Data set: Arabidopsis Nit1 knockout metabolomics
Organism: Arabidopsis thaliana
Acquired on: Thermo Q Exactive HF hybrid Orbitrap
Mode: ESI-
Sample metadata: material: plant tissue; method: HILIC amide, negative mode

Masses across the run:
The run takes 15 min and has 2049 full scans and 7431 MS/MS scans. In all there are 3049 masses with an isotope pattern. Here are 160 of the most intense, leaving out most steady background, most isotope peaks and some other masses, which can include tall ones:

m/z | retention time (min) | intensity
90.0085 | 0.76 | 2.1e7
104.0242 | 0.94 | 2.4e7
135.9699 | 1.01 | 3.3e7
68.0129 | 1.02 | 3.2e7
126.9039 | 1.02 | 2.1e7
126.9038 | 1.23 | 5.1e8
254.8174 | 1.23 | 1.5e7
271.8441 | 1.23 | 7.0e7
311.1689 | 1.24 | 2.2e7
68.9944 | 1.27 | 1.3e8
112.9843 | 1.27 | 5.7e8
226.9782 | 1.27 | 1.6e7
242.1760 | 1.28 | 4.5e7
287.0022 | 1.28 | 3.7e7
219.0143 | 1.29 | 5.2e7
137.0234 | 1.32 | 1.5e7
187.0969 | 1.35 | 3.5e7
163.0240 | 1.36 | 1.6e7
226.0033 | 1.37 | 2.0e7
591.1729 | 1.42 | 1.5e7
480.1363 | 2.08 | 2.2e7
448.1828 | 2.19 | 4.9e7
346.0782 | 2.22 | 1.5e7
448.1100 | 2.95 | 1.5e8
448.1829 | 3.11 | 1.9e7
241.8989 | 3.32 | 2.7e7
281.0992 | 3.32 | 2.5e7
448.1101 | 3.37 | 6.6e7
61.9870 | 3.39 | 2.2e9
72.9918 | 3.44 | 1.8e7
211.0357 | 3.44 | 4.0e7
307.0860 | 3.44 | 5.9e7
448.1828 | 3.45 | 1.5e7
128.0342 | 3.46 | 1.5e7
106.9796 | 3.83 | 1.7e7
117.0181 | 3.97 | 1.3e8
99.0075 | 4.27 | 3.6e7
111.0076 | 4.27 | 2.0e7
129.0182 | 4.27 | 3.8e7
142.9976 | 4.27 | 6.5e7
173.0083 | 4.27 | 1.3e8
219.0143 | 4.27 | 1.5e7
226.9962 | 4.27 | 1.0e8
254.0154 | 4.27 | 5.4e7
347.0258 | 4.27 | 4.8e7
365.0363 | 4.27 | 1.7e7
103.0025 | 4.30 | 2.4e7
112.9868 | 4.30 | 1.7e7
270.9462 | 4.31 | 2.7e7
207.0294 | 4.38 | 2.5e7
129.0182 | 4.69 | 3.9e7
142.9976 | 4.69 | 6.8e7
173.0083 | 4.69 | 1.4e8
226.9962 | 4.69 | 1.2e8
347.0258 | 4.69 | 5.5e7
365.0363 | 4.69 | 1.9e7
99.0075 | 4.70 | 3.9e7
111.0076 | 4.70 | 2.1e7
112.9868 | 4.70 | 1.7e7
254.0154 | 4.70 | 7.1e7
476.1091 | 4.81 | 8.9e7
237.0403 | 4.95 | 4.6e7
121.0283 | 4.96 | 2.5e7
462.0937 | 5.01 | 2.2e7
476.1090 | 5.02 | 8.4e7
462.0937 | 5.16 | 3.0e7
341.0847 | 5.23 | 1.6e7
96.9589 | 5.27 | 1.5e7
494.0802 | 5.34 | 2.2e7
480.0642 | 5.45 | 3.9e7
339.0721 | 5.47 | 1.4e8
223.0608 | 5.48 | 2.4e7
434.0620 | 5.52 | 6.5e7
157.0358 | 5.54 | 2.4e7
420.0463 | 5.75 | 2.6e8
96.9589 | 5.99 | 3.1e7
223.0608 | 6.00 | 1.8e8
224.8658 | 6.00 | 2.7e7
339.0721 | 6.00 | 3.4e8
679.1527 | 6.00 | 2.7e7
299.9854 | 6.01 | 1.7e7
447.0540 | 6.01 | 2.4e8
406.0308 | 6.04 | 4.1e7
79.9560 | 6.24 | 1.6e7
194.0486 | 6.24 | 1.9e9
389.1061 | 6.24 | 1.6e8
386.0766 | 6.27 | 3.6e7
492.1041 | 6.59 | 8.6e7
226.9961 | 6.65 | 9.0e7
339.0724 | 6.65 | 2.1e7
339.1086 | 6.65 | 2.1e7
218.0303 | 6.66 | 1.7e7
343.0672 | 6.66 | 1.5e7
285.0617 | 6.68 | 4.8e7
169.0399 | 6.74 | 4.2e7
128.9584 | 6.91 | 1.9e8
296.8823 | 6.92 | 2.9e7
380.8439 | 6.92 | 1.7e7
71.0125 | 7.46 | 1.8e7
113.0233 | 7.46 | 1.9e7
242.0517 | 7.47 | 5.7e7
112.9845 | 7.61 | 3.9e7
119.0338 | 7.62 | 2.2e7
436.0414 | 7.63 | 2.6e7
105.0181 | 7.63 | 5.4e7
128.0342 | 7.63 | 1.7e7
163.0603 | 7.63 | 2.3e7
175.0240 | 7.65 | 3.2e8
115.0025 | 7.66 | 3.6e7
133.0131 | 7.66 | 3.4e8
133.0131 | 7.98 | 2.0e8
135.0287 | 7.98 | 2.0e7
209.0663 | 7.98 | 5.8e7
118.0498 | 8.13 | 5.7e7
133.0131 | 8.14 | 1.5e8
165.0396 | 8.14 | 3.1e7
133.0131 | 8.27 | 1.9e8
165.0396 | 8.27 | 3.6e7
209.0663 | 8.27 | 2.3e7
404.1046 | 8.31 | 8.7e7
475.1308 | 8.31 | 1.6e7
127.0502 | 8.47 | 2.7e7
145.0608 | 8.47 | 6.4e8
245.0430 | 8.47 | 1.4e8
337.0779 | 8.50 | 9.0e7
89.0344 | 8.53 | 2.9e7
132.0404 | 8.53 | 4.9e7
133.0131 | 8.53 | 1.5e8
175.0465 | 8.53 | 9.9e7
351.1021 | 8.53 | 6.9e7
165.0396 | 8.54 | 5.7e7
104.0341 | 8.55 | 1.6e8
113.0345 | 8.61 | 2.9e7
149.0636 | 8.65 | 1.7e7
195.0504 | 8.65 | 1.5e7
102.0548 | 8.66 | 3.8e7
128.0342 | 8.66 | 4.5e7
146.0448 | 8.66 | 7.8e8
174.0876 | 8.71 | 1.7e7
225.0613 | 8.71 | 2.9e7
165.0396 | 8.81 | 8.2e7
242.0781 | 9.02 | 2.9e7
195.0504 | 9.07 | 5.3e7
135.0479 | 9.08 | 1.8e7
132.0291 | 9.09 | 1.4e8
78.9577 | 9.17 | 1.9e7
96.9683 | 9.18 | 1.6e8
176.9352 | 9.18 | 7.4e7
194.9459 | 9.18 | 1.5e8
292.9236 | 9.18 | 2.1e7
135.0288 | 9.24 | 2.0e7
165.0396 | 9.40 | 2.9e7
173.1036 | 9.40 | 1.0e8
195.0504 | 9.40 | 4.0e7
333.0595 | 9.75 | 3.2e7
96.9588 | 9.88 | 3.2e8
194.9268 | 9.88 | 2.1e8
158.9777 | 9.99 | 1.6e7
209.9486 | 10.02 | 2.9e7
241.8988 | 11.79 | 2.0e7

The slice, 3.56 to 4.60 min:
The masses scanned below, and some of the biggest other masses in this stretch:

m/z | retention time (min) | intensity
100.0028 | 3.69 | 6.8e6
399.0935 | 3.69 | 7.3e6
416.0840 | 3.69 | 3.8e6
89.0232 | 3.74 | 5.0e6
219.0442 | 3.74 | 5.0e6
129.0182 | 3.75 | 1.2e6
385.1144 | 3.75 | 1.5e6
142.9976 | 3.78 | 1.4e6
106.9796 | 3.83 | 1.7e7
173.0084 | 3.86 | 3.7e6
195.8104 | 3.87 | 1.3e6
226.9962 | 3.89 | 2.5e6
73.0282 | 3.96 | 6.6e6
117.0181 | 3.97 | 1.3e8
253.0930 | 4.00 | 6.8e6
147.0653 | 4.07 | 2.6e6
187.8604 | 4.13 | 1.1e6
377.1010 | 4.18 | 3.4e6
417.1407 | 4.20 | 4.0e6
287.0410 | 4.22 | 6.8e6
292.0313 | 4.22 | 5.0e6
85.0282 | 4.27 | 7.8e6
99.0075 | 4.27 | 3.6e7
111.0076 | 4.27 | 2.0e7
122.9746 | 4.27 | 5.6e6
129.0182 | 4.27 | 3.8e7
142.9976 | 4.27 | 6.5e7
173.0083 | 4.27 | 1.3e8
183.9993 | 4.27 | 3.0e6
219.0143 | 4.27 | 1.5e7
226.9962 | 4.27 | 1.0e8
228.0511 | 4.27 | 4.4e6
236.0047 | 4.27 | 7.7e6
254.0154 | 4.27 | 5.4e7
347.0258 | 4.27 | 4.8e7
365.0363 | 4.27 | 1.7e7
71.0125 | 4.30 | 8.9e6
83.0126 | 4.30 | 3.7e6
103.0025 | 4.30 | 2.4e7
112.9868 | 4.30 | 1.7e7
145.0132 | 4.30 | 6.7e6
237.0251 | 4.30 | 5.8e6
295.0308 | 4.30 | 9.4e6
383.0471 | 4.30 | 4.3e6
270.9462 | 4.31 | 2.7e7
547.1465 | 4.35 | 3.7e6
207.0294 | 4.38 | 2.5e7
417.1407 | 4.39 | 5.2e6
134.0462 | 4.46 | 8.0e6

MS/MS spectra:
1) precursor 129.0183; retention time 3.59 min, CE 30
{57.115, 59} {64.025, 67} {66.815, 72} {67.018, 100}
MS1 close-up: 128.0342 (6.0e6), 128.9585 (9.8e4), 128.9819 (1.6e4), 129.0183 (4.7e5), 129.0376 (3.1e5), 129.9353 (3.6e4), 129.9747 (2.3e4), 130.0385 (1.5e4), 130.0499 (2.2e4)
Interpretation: Composition C5H5O4-; not identified further. This scan alone may not settle the call.

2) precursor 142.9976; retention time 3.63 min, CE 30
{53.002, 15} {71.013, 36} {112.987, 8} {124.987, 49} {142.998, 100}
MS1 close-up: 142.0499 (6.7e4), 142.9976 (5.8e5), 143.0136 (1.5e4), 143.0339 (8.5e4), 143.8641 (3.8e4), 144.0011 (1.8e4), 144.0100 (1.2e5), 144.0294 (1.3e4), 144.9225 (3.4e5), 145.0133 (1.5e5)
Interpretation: Composition C5H3O5-; not identified further. Estimated probability 0.91.
Peak assignments:
- 53.002: C3HO- (C2H2O4 lost)
- 71.013: C3H3O2- (C2O3 lost)
- 112.987: C4HO4- (CH2O lost)
- 142.998: C5H3O5- (precursor)

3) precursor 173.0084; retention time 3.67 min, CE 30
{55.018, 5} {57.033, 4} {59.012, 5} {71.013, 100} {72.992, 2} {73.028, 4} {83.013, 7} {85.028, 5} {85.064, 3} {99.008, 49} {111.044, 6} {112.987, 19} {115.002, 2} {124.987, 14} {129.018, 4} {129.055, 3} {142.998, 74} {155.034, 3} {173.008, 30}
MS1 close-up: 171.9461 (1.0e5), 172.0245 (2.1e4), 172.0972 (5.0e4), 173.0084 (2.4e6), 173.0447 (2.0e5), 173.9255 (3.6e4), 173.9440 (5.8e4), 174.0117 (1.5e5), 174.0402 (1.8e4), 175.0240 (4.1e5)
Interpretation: [M-H]- of Dehydroascorbic acid (C6H6O6); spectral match. O=C1OC(C(O)CO)C(=O)C1=O. Belongs to Organoheterocyclic compounds / Lactones.
Peak assignments:
- 55.018: C3H3O-
- 57.033: C3H5O-
- 59.012: C2H3O2- acetate or sugar cross-ring ion
- 71.013: C3H3O2-
- 72.992: C2HO3-
- 73.028: C3H5O2- (C3O4 lost)
- 83.013: C4H3O2- (C2H2O4 lost)
- 85.028: C4H5O2- (C2O4 lost)
- 99.008: C4H3O3- (C2H2O3 lost)
- 112.987: C4HO4- (piece *C1OC(=O)C(=O)C1=O)
- 115.002: C4H3O4- (C2H2O2 lost)
- 129.018: C5H5O4- (CO2 lost)
- 142.998: C5H3O5- (CH2O lost)
- 173.008: C6H5O6- (precursor)

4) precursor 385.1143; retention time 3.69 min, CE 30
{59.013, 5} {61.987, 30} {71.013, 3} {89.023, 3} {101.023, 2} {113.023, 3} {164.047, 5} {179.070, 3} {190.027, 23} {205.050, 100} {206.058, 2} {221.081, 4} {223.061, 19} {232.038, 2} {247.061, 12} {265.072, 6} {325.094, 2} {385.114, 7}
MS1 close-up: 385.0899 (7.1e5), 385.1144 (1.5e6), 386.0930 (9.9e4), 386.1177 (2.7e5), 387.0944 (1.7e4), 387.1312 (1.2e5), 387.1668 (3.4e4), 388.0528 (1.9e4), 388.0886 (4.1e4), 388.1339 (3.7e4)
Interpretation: Composition C17H21O10-; not identified further.

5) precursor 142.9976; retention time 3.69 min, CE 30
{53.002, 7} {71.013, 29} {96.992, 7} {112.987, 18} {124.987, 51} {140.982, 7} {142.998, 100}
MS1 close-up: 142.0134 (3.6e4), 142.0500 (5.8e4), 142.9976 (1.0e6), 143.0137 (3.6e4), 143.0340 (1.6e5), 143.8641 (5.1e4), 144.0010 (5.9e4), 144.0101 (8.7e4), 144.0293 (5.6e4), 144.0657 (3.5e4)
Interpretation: Composition C5H3O5-; not identified further. Estimated probability 1.00.
Peak assignments:
- 53.002: C3HO- (C2H2O4 lost)
- 71.013: C3H3O2- (C2O3 lost)
- 96.992: C4HO3- (CH2O2 lost)
- 112.987: C4HO4- (CH2O lost)
- 142.998: C5H3O5- (precursor)

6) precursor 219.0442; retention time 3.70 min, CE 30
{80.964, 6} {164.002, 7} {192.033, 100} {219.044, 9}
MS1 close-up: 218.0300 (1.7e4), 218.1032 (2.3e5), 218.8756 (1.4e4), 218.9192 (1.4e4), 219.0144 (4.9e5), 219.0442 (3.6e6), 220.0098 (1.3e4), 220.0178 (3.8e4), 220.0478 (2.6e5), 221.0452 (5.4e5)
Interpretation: Formula C7H12N2O4S ([M-H]-), rings plus double bonds: 3. No structure assigned.
Peak assignments:
- 80.964: HO3S-
- 164.002: C4H6NO4S- (C3H5N lost)
- 192.033: C6H10NO4S- (HCN lost)
- 219.044: C7H11N2O4S- (precursor)

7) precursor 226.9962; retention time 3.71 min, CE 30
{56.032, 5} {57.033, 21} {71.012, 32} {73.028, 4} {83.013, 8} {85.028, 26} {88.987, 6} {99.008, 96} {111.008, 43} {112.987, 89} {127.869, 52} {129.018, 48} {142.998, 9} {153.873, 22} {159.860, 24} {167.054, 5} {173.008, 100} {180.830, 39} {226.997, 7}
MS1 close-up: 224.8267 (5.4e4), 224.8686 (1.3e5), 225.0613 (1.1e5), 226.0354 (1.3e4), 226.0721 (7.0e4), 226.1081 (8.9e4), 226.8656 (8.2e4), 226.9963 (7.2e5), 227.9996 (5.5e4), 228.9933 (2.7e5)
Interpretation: Tentative composition C6H8ClO7-. Estimated probability 0.79.
Ranked candidates for C6H8O7 [M+Cl]-:
- O=C1OC(C(O)CO)C2(O)OC12O (0.13)
- 5-[(1S)-1,2-dihydroxyethyl]-3,3-dihydroxyoxolane-2,4-dione, O=C1OC(C(O)CO)C(=O)C1(O)O (0.12)
- not listed (0.75)
Peak assignments:
- 57.033: C3H5O-
- 71.012: C3H3O2-
- 73.028: C3H5O2-
- 83.013: C4H3O2-
- 85.028: C4H5O2-
- 88.987: C2HO4-
- 99.008: C4H3O3-
- 111.008: C5H3O3-
- 112.987: C4HO4-
- 129.018: C5H5O4- (CH3ClO3 lost)
- 142.998: C5H3O5-
- 173.008: C6H5O6-

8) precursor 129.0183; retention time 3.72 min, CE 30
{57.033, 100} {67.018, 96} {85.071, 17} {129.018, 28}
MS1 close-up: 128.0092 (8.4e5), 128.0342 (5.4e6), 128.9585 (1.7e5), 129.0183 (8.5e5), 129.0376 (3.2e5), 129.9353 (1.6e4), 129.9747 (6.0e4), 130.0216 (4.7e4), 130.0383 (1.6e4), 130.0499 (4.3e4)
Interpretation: Composition C5H5O4-; not identified further. This scan alone may not settle the call. Estimated probability 0.98.
Peak assignments:
- 57.033: C3H5O- (C2O3 lost)
- 67.018: C4H3O- (CH2O3 lost)
- 129.018: C5H5O4- (precursor)

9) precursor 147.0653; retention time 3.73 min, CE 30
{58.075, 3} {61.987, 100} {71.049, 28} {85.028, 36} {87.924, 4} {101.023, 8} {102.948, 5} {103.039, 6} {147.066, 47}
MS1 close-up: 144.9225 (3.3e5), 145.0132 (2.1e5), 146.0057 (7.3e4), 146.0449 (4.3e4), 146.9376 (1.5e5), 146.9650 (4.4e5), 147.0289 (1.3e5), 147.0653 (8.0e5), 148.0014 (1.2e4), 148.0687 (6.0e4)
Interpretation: Composition C6H11O4-; not identified further.

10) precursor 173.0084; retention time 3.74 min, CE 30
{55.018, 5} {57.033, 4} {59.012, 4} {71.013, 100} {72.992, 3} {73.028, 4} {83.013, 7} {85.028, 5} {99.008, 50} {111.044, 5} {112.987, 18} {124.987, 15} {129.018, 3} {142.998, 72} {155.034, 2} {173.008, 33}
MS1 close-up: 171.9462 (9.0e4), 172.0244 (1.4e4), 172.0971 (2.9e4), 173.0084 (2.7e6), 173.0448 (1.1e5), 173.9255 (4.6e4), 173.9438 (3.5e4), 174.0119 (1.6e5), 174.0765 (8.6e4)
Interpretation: [M-H]-, C6H6O6, O=C1OC(C(O)CO)C(=O)C1=O, Dehydroascorbic acid [level 2]. Class: Lactones.
Peak assignments:
- 55.018: C3H3O-
- 57.033: C3H5O-
- 59.012: C2H3O2- acetate or sugar cross-ring ion
- 71.013: C3H3O2-
- 72.992: C2HO3-
- 73.028: C3H5O2- (C3O4 lost)
- 83.013: C4H3O2- (C2H2O4 lost)
- 85.028: C4H5O2- (C2O4 lost)
- 99.008: C4H3O3- (C2H2O3 lost)
- 112.987: C4HO4- (piece *C1OC(=O)C(=O)C1=O)
- 129.018: C5H5O4- (CO2 lost)
- 142.998: C5H3O5- (CH2O lost)
- 173.008: C6H5O6- (precursor)

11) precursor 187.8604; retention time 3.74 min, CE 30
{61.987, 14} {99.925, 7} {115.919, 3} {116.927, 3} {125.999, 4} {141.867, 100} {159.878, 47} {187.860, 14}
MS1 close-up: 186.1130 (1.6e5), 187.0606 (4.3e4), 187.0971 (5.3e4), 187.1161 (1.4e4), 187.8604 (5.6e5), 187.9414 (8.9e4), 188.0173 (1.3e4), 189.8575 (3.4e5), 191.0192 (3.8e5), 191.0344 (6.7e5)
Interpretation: Likely inorganic or metal-containing ion. Estimated probability 0.80.

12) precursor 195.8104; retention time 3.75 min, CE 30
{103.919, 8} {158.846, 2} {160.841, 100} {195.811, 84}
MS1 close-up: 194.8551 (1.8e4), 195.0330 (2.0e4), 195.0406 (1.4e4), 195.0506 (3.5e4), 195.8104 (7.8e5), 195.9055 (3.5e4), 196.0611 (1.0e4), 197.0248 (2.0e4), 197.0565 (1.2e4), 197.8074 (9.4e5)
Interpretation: Likely inorganic or metal-containing ion. Estimated probability 0.80.

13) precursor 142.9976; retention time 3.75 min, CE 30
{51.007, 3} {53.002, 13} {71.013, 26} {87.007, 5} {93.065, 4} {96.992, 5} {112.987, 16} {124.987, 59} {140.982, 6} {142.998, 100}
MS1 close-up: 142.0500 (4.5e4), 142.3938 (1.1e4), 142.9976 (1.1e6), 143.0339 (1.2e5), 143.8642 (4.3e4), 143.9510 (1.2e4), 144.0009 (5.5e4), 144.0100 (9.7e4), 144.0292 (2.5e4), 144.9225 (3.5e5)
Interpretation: Composition C5H3O5-; not identified further. Estimated probability 1.00.
Peak assignments:
- 53.002: C3HO- (C2H2O4 lost)
- 71.013: C3H3O2- (C2O3 lost)
- 87.007: C3H3O3- (C2O2 lost)
- 96.992: C4HO3- (CH2O2 lost)
- 112.987: C4HO4- (CH2O lost)
- 142.998: C5H3O5- (precursor)

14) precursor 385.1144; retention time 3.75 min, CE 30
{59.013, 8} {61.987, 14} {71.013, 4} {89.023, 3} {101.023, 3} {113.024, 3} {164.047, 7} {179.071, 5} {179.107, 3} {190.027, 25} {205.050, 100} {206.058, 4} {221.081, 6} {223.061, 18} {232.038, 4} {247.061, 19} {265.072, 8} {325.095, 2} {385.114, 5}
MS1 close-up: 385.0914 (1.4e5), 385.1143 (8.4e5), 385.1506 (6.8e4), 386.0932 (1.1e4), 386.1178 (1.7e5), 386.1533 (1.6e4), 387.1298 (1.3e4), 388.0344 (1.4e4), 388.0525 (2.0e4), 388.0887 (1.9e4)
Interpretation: Composition C17H21O10-; not identified further. Estimated probability 1.00. Class: Cinnamic acids and derivatives.
Peak assignments:
- 59.013: C2H3O2-
- 71.013: C3H3O2-
- 179.071: C10H11O3-
- 190.027: C10H6O4-•
- 205.050: C11H9O4-
- 221.081: C12H13O4-
- 385.114: C17H21O10- (precursor)

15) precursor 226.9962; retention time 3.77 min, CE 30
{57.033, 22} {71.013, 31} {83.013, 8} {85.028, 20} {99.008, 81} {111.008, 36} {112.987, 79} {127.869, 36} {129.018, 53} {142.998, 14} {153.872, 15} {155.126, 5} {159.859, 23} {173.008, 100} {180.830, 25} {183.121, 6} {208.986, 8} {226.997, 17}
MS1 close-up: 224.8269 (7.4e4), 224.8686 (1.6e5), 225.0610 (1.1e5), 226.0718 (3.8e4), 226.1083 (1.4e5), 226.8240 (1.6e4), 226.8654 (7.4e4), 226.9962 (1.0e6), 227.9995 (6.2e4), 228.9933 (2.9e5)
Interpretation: Likely formula C6H9ClO7 ([M-H]-, ion C6H8ClO7-). Estimated probability 0.78.
Ranked candidates:
- O=C1OC(C(O)CO)C2(O)OC12O as [M+Cl]- (0.08)
- 5-[(1S)-1,2-dihydroxyethyl]-4-hydroperoxyoxolane-2,3-dione, O=C1OC(C(O)CO)C(OO)C1=O as [M+Cl]- (0.07)
- 5-[(1S)-1,2-dihydroxyethyl]-3,3-dihydroxyoxolane-2,4-dione, O=C1OC(C(O)CO)C(=O)C1(O)O as [M+Cl]- (0.06)
- O=C(O)C(O)C(O)C(Cl)C(O)C(=O)O as [M-H]- (in silico) (0.04)
- not listed (0.75)
Peak assignments:
- 57.033: C3H5O-
- 71.013: C3H3O2-
- 83.013: C4H3O2-
- 85.028: C4H5O2-
- 99.008: C4H3O3-
- 111.008: C5H3O3-
- 112.987: C4HO4-
- 129.018: C5H5O4- (CH3ClO3 lost)
- 142.998: C5H3O5-
- 173.008: C6H5O6-

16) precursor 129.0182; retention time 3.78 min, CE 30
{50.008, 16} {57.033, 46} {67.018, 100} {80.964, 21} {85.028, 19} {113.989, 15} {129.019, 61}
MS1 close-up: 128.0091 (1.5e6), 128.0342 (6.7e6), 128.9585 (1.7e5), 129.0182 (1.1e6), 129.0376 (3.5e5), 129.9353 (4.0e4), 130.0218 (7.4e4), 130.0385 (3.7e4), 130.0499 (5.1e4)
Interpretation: Composition C5H5O4-; not identified further. Estimated probability 1.00.
Peak assignments:
- 57.033: C3H5O- (C2O3 lost)
- 67.018: C4H3O- (CH2O3 lost)
- 85.028: C4H5O2- (CO2 lost)
- 129.019: C5H5O4- (precursor)

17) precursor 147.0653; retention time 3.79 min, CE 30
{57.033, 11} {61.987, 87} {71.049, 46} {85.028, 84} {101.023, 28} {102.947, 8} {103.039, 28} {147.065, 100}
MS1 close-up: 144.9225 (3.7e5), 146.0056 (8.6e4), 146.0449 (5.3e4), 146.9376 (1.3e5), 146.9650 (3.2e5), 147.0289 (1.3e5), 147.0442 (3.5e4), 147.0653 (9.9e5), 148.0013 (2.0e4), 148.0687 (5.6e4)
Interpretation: Composition C6H11O4-; not identified further. Estimated probability 1.00.
Peak assignments:
- 57.033: C3H5O- (C3H6O3 lost)
- 71.049: C4H7O- (C2H4O3 lost)
- 85.028: C4H5O2- (C2H6O2 lost)
- 101.023: C4H5O3- (C2H6O lost)
- 103.039: C4H7O3- (C2H4O lost)
- 147.065: C6H11O4- (precursor)

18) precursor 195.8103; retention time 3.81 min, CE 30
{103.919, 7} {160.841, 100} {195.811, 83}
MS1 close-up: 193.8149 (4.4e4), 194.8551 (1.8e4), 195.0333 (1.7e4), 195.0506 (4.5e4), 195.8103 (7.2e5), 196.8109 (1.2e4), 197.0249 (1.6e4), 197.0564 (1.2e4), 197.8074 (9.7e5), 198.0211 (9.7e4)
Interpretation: Likely inorganic or metal-containing ion. This scan alone may not settle the call. Estimated probability 0.78.

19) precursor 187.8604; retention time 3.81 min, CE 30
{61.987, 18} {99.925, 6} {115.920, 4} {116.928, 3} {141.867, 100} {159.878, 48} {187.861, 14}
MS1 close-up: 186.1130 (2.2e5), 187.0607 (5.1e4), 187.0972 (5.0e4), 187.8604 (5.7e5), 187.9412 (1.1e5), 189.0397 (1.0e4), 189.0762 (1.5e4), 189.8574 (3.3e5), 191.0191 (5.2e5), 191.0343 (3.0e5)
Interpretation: Likely inorganic or metal-containing ion. Estimated probability 0.80.

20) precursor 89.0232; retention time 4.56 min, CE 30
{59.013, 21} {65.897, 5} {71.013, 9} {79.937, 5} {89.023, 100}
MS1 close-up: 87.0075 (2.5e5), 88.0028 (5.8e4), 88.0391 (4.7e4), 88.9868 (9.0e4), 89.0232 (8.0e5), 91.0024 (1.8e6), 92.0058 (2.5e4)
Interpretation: Tentative composition C3H5O3-. Estimated probability 0.54.
Ranked candidates for C3H6O3 [M-H]-:
- Dihydroxyacetone, O=C(CO)CO (0.07)
- 1,1-dihydroxypropan-2-one, CC(=O)C(O)O (0.06)
- 3-hydroxypropionic acid, O=C(O)CCO (0.03)
- not listed (0.84)
Peak assignments:
- 59.013: C2H3O2- (CH2O lost)
- 71.013: C3H3O2- (H2O lost)
- 89.023: C3H5O3- (precursor)

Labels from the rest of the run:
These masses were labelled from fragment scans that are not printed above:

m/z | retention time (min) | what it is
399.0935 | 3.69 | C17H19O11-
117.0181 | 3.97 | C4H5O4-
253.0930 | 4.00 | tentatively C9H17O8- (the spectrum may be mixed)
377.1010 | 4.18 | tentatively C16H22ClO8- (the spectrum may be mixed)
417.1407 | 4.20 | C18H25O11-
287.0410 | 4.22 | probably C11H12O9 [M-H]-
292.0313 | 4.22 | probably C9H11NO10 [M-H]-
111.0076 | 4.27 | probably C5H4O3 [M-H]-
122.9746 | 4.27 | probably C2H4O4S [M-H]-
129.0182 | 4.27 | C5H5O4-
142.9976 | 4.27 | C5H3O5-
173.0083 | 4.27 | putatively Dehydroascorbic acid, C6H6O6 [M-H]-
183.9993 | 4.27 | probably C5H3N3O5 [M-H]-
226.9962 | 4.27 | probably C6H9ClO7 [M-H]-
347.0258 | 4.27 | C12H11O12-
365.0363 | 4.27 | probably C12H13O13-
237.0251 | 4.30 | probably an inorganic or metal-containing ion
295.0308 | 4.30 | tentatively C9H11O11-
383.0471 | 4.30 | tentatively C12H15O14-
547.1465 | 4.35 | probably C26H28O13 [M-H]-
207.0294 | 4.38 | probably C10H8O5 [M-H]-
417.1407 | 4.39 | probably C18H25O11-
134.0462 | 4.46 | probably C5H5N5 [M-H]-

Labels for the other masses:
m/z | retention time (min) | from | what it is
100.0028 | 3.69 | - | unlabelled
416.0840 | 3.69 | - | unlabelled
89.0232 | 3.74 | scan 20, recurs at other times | tentatively C3H5O3- (perhaps background, or a peak's tail)
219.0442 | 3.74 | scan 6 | probably C7H12N2O4S [M-H]-
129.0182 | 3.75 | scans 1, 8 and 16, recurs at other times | probably C5H5O4- (perhaps background, or a peak's tail)
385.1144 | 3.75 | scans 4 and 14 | probably C17H21O10-
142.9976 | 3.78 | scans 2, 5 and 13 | C5H3O5-
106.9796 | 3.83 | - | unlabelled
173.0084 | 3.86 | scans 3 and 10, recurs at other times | putatively Dehydroascorbic acid, C6H6O6 [M-H]- (perhaps background, or a peak's tail)
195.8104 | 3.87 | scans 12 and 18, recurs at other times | probably an inorganic or metal-containing ion (perhaps background, or a peak's tail)
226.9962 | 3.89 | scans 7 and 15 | probably C6H9ClO7 [M-H]-
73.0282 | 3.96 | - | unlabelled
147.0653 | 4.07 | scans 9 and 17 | probably C6H11O4-
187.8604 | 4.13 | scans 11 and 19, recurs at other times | probably an inorganic or metal-containing ion (perhaps background, or a peak's tail)
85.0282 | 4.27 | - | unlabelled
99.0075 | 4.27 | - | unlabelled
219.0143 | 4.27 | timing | probably [M+HCOO]- of the molecule that gives 173.0083 (putatively Dehydroascorbic acid)
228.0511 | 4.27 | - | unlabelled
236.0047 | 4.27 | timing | probably [M+NO3]- of the molecule that gives 173.0083 (putatively Dehydroascorbic acid)
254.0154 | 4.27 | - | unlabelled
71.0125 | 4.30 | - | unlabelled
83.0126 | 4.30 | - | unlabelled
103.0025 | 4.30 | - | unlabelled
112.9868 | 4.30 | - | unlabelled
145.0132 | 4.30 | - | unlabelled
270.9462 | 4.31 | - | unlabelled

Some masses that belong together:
- At 4.27 min, 3 masses probably come from one molecule, putatively Dehydroascorbic acid (C6H6O6): 173.0083 [M-H]-, 219.0143 [M+HCOO]- and 236.0047 [M+NO3]-.